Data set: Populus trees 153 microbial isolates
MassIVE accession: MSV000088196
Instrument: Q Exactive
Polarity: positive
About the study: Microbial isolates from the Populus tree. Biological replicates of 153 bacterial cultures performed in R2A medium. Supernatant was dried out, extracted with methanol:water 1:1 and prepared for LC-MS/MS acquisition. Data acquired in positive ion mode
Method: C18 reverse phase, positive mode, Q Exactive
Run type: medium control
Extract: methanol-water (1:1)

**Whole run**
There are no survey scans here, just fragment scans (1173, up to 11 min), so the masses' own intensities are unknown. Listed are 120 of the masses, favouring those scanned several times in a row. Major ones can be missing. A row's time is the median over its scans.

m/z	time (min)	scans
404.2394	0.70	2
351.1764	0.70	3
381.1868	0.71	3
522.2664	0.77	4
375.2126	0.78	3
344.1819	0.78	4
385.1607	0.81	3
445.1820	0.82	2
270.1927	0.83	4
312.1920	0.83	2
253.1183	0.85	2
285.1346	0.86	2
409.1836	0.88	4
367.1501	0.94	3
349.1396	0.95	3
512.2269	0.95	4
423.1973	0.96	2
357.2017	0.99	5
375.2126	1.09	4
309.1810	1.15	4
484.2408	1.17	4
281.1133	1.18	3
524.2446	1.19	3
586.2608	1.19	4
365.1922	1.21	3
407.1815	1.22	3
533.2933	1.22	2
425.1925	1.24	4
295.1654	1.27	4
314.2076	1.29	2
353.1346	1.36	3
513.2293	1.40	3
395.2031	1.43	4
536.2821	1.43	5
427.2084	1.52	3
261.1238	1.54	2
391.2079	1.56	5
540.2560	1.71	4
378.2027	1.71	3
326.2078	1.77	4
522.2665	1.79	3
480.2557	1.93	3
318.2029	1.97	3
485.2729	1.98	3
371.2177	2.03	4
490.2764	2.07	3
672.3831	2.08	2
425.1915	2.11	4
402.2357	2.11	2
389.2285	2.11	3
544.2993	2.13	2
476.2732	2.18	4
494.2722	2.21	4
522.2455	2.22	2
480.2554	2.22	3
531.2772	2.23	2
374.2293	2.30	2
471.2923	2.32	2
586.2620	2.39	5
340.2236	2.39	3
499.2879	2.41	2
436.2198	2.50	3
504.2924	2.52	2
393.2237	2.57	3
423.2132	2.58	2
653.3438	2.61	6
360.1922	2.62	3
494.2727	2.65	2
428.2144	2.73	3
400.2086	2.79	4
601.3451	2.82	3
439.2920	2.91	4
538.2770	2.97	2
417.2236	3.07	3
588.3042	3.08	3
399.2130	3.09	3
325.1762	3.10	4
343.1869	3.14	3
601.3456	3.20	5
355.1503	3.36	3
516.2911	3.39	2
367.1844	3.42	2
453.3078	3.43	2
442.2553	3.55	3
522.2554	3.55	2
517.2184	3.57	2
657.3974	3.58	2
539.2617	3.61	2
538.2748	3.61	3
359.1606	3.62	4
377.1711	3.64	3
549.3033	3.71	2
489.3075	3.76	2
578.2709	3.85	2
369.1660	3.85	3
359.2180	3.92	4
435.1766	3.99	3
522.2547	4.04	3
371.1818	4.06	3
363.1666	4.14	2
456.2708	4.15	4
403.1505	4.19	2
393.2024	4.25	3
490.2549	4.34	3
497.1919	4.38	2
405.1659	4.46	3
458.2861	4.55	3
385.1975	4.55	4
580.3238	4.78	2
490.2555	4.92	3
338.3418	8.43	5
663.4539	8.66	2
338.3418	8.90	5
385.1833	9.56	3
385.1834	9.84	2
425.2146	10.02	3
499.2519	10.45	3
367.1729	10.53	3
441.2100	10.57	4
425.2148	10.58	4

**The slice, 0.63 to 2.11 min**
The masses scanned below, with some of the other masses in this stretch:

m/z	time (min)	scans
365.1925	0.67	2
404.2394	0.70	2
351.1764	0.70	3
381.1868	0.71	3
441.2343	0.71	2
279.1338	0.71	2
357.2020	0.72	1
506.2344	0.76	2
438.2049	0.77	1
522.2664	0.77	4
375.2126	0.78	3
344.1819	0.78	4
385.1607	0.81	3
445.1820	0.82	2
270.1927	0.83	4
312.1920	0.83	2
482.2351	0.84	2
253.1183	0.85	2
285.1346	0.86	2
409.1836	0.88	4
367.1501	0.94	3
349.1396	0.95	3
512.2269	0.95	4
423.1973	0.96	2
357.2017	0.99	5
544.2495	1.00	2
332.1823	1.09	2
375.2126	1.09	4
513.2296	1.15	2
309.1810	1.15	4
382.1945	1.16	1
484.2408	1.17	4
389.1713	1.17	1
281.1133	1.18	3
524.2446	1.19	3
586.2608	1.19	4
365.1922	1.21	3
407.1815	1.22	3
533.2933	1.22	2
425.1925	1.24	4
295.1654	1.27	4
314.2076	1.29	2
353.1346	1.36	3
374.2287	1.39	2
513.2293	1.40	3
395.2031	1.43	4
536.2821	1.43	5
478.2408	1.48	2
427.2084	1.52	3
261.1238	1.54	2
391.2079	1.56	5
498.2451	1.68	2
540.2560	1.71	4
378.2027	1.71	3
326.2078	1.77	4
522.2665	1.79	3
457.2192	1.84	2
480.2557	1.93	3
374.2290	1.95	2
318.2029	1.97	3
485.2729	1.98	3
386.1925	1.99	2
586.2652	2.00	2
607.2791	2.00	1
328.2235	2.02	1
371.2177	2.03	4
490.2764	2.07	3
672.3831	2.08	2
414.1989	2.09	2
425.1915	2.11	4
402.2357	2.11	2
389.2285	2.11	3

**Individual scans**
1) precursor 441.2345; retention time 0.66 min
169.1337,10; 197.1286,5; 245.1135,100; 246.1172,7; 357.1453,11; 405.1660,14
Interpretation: Ion C20H33N4O7+, likely [M+H]+ of C20H32N4O7; structure open.
Assigned peaks: 169.1337 C9H17N2O+; 197.1286 C10H17N2O2+; 245.1135 C10H17N2O5+
Candidates for C20H32N4O7 [M+H]+, with the chance of each: CC(C)C(NC(=O)C1CCCN1)C(=O)N1CCCC1C(=O)NC(CCC(=O)O)C(=O)O (in silico) 14%; something else 86%

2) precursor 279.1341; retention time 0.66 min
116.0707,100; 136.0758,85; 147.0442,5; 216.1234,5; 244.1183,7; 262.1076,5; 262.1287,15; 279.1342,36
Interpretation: Ion C14H19N2O4+, likely [M+H]+ of C14H18N2O4; structure open.
Assigned peaks: 116.0707 C5H10NO2+; 147.0442 C9H7O2+; 262.1076 C14H16NO4+; 279.1342 precursor
Candidates for C14H18N2O4 [M+H]+, with the chance of each: tyrosyl-proline, NC(Cc1ccc(O)cc1)C(=O)N1CCCC1C(=O)O 11%; something else 89%

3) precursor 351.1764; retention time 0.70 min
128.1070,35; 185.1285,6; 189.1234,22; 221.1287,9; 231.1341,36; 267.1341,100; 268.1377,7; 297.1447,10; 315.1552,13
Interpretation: Ion C14H27N2O8+, likely [M+H]+ of C14H26N2O8; structure open.
Assigned peaks: 128.1070 C7H14NO+; 185.1285 C9H17N2O2+; 189.1234 C8H17N2O3+; 221.1287 C12H17N2O2+; 231.1341 C10H19N2O4+; 267.1341 C13H19N2O4+; 297.1447 C14H21N2O5+; 315.1552 C14H23N2O6+

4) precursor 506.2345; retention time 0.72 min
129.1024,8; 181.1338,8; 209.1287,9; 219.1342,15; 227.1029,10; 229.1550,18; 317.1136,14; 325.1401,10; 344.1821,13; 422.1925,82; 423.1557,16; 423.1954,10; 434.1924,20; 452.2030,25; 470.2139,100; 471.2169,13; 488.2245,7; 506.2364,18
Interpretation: Ion C21H36N3O11+, likely [M+H]+ of C21H35N3O11; structure open.
Assigned peaks: 181.1338 C10H17N2O+; 209.1287 C11H17N2O2+; 219.1342 C9H19N2O4+; 227.1029 C10H15N2O4+; 229.1550 C11H21N2O3+; 325.1401 C15H21N2O6+; 344.1821 C15H26N3O6+; 422.1925 C20H28N3O7+; 434.1924 C21H28N3O7+; 452.2030 C21H30N3O8+; 470.2139 C21H32N3O9+; 488.2245 C21H34N3O10+; 506.2364 precursor

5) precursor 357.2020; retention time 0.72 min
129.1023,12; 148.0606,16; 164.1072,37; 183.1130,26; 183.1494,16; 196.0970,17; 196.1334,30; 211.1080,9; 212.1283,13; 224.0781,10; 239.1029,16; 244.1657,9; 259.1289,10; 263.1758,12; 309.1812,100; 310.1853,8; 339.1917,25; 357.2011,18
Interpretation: Ion formula probably C17H29N2O6+.
Assigned peaks: 148.0606 C5H10NO4+; 164.1072 C10H14NO+; 183.1130 C9H15N2O2+; 183.1494 C10H19N2O+; 196.0970 C10H14NO3+; 196.1334 C11H18NO2+; 211.1080 C10H15N2O3+; 212.1283 C11H18NO3+; 239.1029 C11H15N2O4+; 259.1289 C11H19N2O5+; 263.1758 C15H23N2O2+; 309.1812 C16H25N2O4+; 339.1917 C17H27N2O5+; 357.2011 precursor

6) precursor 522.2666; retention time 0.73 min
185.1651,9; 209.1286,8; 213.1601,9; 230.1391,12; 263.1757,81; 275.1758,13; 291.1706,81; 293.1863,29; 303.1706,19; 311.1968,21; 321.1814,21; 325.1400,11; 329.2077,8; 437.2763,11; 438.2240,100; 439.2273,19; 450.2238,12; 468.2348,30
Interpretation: Precursor loses 3 H2O to 468.2348.

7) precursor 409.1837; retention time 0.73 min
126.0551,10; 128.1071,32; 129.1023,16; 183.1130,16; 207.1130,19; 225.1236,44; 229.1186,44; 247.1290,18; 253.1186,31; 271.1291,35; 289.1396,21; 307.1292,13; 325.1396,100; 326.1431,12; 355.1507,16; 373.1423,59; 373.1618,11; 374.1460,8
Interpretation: Ion formula probably C16H29N2O10+. A better scan would help confirm this.
Assigned peaks: 126.0551 C6H8NO2+; 128.1071 C7H14NO+; 183.1130 C9H15N2O2+; 207.1130 C11H15N2O2+; 225.1236 C11H17N2O3+; 229.1186 C10H17N2O4+; 247.1290 C10H19N2O5+; 271.1291 C12H19N2O5+; 289.1396 C12H21N2O6+; 307.1292 C15H19N2O5+; 325.1396 C15H21N2O6+; 355.1507 C16H23N2O7+; 373.1618 C16H25N2O8+

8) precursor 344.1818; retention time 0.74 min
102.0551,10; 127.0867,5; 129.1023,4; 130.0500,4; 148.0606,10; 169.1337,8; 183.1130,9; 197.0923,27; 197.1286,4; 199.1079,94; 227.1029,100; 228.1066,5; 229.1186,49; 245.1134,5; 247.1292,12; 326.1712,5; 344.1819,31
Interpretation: Ion C15H26N3O6+, likely [M+H]+ of C15H25N3O6; structure open. Class: Carboxylic acids and derivatives.
Assigned peaks: 102.0551 C4H8NO2+; 127.0867 C6H11N2O+; 130.0500 C5H8NO3+; 148.0606 C5H10NO4+; 169.1337 C9H17N2O+; 183.1130 C9H15N2O2+; 197.0923 C9H13N2O3+; 197.1286 C10H17N2O2+; 199.1079 C9H15N2O3+; 227.1029 C10H15N2O4+; 229.1186 C10H17N2O4+; 245.1134 C10H17N2O5+; 247.1292 C10H19N2O5+; 326.1712 C15H24N3O5+; 344.1819 precursor
Candidates for C15H25N3O6 [M+H]+, with the chance of each: Pro-Glu-Val, CC(C)C(NC(=O)C(CCC(=O)O)NC(=O)C1CCCN1)C(=O)O 43%; something else 57%

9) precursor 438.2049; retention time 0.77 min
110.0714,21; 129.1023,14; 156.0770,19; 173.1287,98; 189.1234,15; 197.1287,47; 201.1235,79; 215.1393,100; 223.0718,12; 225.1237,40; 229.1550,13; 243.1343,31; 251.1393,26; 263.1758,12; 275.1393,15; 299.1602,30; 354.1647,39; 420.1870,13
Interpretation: Fragments with one fitting formula: 173.1287 C8H17N2O2+, 156.0770 C6H10N3O2+, 110.0714 C5H8N3+. Often a marker: 110.0714 (histidine immonium); isomers are possible.

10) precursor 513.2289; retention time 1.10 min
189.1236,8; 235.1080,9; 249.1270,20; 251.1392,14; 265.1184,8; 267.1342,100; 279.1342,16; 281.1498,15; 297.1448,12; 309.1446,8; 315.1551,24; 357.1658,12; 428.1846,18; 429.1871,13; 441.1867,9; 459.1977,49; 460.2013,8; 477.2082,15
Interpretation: Ion C20H37N2O13+, likely [M+H]+ of C20H36N2O13; structure open. A better scan would help confirm this.
Assigned peaks: 189.1236 C8H17N2O3+; 235.1080 C12H15N2O3+; 249.1270 C18H17O+; 251.1392 C13H19N2O3+; 265.1184 C13H17N2O4+; 267.1342 C13H19N2O4+; 279.1342 C14H19N2O4+; 281.1498 C14H21N2O4+; 315.1551 C14H23N2O6+; 429.1871 C19H29N2O9+; 441.1867 C20H29N2O9+; 459.1977 C20H31N2O10+; 477.2082 C20H33N2O11+

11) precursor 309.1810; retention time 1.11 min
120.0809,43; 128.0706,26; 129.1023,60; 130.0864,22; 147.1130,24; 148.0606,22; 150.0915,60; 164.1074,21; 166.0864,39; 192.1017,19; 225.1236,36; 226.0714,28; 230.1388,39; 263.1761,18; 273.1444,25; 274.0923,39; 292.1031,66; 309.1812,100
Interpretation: Ion formula probably C16H25N2O4+.
Assigned peaks: 128.0706 C6H10NO2+; 130.0864 C6H12NO2+; 147.1130 C6H15N2O2+; 148.0606 C5H10NO4+; 150.0915 C9H12NO+; 164.1074 C10H14NO+; 166.0864 C9H12NO2+; 192.1017 C11H14NO2+; 225.1236 C11H17N2O3+; 230.1388 C11H20NO4+; 263.1761 C15H23N2O2+; 309.1812 precursor

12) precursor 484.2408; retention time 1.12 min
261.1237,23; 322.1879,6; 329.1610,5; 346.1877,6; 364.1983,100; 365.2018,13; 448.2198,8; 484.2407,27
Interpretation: Ion formula probably C21H34N5O8+.
Assigned peaks: 261.1237 C14H17N2O3+; 322.1879 C15H24N5O3+; 329.1610 C16H25O7+; 448.2198 C21H30N5O6+; 484.2407 precursor

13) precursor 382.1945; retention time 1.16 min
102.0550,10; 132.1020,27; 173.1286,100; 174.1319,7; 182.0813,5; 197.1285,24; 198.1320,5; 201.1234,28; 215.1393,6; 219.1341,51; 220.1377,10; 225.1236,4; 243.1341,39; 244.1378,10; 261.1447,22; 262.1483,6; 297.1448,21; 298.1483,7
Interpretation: Ion formula probably C16H29N3NaO6+. This ion alone may not settle the call.
Assigned peaks: 102.0550 C4H8NO2+; 132.1020 C6H14NO2+; 173.1286 C8H17N2O2+; 182.0813 C9H12NO3+; 197.1285 C10H17N2O2+; 201.1234 C9H17N2O3+; 215.1393 C10H19N2O3+; 219.1341 C9H19N2O4+; 225.1236 C11H17N2O3+; 243.1341 C11H19N2O4+; 261.1447 C11H21N2O5+; 297.1448 C14H21N2O5+

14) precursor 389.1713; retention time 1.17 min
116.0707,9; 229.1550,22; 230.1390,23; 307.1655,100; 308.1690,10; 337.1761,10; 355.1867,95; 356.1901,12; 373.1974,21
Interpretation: Ion formula C20H25N2O6+; adduct and structure open. May be an in-source fragment.

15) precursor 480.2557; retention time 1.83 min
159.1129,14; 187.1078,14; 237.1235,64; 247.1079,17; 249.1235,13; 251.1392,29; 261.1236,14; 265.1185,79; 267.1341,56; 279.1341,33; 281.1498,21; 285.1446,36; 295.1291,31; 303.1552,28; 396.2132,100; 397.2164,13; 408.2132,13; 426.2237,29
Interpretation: Precursor loses 3 H2O to 426.2237. Fragments with one fitting formula: 159.1129 C7H15N2O2+.

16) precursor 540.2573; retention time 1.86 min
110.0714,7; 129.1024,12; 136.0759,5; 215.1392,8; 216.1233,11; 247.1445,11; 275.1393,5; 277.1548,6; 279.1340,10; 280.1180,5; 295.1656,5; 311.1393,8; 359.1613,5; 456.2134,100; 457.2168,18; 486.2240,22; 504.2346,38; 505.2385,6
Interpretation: Ion formula probably C25H38N3O10+.
Assigned peaks: 110.0714 C5H8N3+; 215.1392 C10H19N2O3+; 216.1233 C10H18NO4+; 247.1445 C14H19N2O2+; 275.1393 C15H19N2O3+; 277.1548 C15H21N2O3+; 279.1340 C14H19N2O4+; 280.1180 C14H18NO5+; 295.1656 C15H23N2O4+; 359.1613 C19H23N2O5+; 456.2134 C24H30N3O6+; 486.2240 C25H32N3O7+; 504.2346 C25H34N3O8+

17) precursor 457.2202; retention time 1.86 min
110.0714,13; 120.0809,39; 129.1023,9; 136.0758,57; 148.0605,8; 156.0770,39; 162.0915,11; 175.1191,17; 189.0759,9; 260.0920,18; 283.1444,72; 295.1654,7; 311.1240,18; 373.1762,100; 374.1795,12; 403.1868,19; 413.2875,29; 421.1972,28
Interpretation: Fragments with one fitting formula: 156.0770 C6H10N3O2+, 148.0605 C5H10NO4+, 110.0714 C5H8N3+. Ranked ion formulas (unconfirmed): C22H29N6O5+ 0.21.

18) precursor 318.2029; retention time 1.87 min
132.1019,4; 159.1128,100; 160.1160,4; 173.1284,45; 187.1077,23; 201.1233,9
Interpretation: Ion C14H28N3O5+, likely [M+H]+ of C14H27N3O5; structure open. Class: Carboxylic acids and derivatives.
Assigned peaks: 132.1019 C6H14NO2+; 159.1128 C7H15N2O2+; 173.1284 C8H17N2O2+; 187.1077 C8H15N2O3+; 201.1233 C9H17N2O3+
Candidates for C14H27N3O5 [M+H]+, with the chance of each: Ser-Val-Leu, CC(C)CC(NC(=O)C(NC(=O)C(N)CO)C(C)C)C(=O)O 25%; Ser-Val-Ile, CCC(C)C(NC(=O)C(NC(=O)C(N)CO)C(C)C)C(=O)O 12%; something else 63%

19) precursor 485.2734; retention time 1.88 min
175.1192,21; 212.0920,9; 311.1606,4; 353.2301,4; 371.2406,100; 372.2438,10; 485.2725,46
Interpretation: Ion formula probably C21H37N6O7+.
Assigned peaks: 175.1192 C6H15N4O2+; 212.0920 C10H14NO4+; 311.1606 C15H23N2O5+; 353.2301 C16H29N6O3+; 371.2406 C16H31N6O4+; 485.2725 precursor

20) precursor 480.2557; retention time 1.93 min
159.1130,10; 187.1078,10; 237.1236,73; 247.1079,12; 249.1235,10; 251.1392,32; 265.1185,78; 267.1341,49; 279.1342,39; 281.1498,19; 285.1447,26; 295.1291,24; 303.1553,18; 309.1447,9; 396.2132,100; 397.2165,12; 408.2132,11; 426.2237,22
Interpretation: Precursor loses 3 H2O to 426.2237. Fragments with one fitting formula: 159.1130 C7H15N2O2+.

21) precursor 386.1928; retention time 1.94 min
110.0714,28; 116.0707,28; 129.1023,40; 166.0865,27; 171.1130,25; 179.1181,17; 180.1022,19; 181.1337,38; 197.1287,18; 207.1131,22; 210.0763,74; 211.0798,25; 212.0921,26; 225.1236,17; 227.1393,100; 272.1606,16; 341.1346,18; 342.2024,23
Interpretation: Ion C17H28N3O7+, likely [M+H]+ of C17H27N3O7; structure open.
Assigned peaks: 110.0714 C5H8N3+; 116.0707 C5H10NO2+; 166.0865 C9H12NO2+; 171.1130 C8H15N2O2+; 179.1181 C10H15N2O+; 180.1022 C10H14NO2+; 181.1337 C10H17N2O+; 197.1287 C10H17N2O2+; 207.1131 C11H15N2O2+; 210.0763 C10H12NO4+; 212.0921 C10H14NO4+; 225.1236 C11H17N2O3+; 227.1393 C11H19N2O3+; 272.1606 C12H22N3O4+; 341.1346 C15H21N2O7+; 342.2024 C16H28N3O5+

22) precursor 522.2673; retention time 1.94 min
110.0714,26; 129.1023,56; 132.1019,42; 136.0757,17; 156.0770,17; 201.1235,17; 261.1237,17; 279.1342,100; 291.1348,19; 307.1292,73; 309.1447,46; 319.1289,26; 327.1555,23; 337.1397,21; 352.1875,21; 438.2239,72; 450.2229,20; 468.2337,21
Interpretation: Fragments with one fitting formula: 156.0770 C6H10N3O2+, 132.1019 C6H14NO2+, 110.0714 C5H8N3+. Often a marker: 110.0714 (histidine immonium); isomers are possible.

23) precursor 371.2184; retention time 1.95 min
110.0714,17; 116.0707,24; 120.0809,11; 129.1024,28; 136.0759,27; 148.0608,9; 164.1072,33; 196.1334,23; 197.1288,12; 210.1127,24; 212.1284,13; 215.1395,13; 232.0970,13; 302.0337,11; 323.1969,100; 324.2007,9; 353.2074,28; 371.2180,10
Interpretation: Ion formula probably C18H31N2O6+.
Assigned peaks: 116.0707 C5H10NO2+; 148.0608 C5H10NO4+; 164.1072 C10H14NO+; 196.1334 C11H18NO2+; 197.1288 C10H17N2O2+; 210.1127 C11H16NO3+; 212.1284 C11H18NO3+; 215.1395 C10H19N2O3+; 323.1969 C17H27N2O4+; 353.2074 C18H29N2O5+; 371.2180 precursor

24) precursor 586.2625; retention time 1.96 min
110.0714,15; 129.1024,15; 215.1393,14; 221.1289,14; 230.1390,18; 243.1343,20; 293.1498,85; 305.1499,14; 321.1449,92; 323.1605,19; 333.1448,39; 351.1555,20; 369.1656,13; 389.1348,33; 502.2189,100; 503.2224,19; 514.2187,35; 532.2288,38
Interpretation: Fragments with one fitting formula: 110.0714 C5H8N3+. Ranked ion formulas (unconfirmed): C27H36N7O8+ 0.09.

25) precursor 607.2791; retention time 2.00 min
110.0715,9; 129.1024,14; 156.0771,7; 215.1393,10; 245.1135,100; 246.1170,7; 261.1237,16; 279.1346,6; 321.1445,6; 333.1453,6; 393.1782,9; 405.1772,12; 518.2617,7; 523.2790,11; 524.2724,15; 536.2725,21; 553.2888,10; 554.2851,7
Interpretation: Fragments with one fitting formula: 156.0771 C6H10N3O2+, 110.0715 C5H8N3+.

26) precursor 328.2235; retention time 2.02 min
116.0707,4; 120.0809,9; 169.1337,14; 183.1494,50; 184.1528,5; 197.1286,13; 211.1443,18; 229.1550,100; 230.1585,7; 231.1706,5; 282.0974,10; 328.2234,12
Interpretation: Ion C16H30N3O4+, likely [M+H]+ of C16H29N3O4; structure open.
Assigned peaks: 116.0707 C5H10NO2+; 169.1337 C9H17N2O+; 183.1494 C10H19N2O+; 197.1286 C10H17N2O2+; 211.1443 C11H19N2O2+; 229.1550 C11H21N2O3+; 231.1706 C11H23N2O3+; 328.2234 precursor
Candidates for C16H29N3O4 [M+H]+, with the chance of each: Diprotin B, CC(C)CC(NC(=O)C1CCCN1C(=O)C(N)C(C)C)C(=O)O 19%; CCC(C)C(NC(=O)C1CCCN1C(=O)C(N)C(C)C)C(=O)O 9%; something else 72%

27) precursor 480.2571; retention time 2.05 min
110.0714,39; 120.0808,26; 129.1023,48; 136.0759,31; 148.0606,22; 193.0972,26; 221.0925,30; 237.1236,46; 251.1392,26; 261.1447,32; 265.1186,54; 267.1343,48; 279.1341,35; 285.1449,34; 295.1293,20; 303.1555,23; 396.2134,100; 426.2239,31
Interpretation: Ion C20H38N3O10+, likely [M+H]+ of C20H37N3O10; structure open. A better scan would help confirm this.
Assigned peaks: 110.0714 C5H8N3+; 148.0606 C5H10NO4+; 193.0972 C10H13N2O2+; 221.0925 C11H13N2O3+; 237.1236 C12H17N2O3+; 251.1392 C13H19N2O3+; 261.1447 C11H21N2O5+; 285.1449 C13H21N2O5+; 303.1555 C13H23N2O6+; 396.2134 C19H30N3O6+; 426.2239 C20H32N3O7+

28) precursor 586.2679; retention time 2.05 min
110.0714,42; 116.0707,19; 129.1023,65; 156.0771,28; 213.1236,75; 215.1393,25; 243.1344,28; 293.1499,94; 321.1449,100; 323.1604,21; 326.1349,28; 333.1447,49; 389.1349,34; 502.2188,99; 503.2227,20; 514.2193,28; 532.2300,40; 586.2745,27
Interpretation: Fragments with one fitting formula: 156.0771 C6H10N3O2+, 116.0707 C5H10NO2+, 110.0714 C5H8N3+. Often a marker: 110.0714 (histidine immonium); isomers are possible.

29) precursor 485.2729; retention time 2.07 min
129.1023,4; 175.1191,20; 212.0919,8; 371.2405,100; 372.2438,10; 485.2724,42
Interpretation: Ion formula probably C21H37N6O7+.
Assigned peaks: 175.1191 C6H15N4O2+; 212.0919 C10H14NO4+; 371.2405 C16H31N6O4+; 485.2724 precursor

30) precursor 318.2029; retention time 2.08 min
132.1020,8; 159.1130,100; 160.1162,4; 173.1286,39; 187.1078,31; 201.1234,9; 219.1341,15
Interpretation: Ion C14H28N3O5+, likely [M+H]+ of C14H27N3O5; structure open.
Assigned peaks: 132.1020 C6H14NO2+; 159.1130 C7H15N2O2+; 173.1286 C8H17N2O2+; 187.1078 C8H15N2O3+; 201.1234 C9H17N2O3+; 219.1341 C9H19N2O4+
Candidates for C14H27N3O5 [M+H]+, with the chance of each: Ser-Val-Leu, CC(C)CC(NC(=O)C(NC(=O)C(N)CO)C(C)C)C(=O)O 25%; Ser-Val-Ile, CCC(C)C(NC(=O)C(NC(=O)C(N)CO)C(C)C)C(=O)O 12%; something else 63%

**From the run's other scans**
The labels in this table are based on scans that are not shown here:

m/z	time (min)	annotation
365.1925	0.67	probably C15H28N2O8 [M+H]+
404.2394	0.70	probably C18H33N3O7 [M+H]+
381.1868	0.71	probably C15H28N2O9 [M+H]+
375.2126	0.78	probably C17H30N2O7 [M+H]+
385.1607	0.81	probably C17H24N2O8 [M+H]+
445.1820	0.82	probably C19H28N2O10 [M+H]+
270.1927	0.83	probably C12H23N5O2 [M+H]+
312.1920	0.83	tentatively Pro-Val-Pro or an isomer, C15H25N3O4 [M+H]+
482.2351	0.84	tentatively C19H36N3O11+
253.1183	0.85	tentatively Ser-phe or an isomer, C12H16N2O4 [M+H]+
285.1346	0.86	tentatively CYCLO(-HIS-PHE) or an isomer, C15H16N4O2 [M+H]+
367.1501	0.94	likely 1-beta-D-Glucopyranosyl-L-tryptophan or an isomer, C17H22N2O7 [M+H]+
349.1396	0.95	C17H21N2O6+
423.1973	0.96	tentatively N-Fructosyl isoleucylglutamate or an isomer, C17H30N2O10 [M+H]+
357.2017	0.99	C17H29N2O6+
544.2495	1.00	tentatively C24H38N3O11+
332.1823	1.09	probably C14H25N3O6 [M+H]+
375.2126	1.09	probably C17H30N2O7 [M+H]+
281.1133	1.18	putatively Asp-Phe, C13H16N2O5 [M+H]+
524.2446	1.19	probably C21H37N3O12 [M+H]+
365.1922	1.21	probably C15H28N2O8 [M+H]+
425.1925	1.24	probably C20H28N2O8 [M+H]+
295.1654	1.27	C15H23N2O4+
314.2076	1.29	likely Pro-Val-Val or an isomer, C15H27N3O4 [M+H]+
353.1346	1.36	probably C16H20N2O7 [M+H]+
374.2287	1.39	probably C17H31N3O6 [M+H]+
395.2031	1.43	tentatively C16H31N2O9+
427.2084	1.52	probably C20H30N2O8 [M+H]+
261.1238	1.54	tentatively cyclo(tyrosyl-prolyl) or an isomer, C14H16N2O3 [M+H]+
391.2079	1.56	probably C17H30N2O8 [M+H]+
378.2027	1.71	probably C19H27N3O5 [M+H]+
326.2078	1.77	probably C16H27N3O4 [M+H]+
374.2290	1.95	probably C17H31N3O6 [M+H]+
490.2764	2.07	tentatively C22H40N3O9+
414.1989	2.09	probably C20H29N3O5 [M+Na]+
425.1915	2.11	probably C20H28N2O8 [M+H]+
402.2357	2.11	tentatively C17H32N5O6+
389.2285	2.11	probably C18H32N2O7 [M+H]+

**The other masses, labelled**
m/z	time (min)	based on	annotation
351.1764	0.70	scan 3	probably C14H26N2O8 [M+H]+
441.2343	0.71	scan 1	probably C20H32N4O7 [M+H]+
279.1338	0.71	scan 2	probably C14H18N2O4 [M+H]+
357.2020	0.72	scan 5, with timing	probably [M+H-H2O]+ of the molecule that gives 375.2126 (C17H30N2O7)
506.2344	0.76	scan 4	probably C21H35N3O11 [M+H]+
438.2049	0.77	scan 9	unknown
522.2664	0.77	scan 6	unknown
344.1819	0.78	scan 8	probably C15H25N3O6 [M+H]+
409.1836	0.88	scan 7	tentatively C16H29N2O10+
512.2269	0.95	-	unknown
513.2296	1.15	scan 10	probably C20H36N2O13 [M+H]+
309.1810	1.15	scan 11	tentatively C16H25N2O4+
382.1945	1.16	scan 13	tentatively C16H29N3NaO6+
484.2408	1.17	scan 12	tentatively C21H34N5O8+
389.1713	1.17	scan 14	probably C20H25N2O6+
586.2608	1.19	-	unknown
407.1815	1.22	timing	probably [M+H-H2O]+ of the molecule that gives 425.1925 (C20H28N2O8)
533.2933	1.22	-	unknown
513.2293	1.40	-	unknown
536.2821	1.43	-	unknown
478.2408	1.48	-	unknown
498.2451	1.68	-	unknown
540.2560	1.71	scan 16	tentatively C25H38N3O10+
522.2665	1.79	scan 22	unknown
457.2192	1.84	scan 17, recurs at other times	unknown (perhaps background, or a peak's tail)
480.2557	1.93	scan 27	probably C20H37N3O10 [M+H]+
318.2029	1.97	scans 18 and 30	probably C14H27N3O5 [M+H]+
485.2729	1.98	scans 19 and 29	tentatively C21H37N6O7+
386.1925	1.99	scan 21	probably C17H27N3O7 [M+H]+
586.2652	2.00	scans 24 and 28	unknown
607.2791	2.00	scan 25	unknown
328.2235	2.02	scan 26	probably C16H29N3O4 [M+H]+
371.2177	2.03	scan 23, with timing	probably [M+H-H2O]+ of the molecule that gives 389.2285 (C18H32N2O7)
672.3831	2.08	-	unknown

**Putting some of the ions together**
- At 0.78 min, 2 masses probably come from one molecule, C17H30N2O7: 375.2126 [M+H]+ and 357.2020 [M+H-H2O]+.
- At 1.24 min, 2 masses probably come from one molecule, C20H28N2O8: 425.1925 [M+H]+ and 407.1815 [M+H-H2O]+.
- At 2.11 min, 2 masses probably come from one molecule, C18H32N2O7: 389.2285 [M+H]+ and 371.2177 [M+H-H2O]+.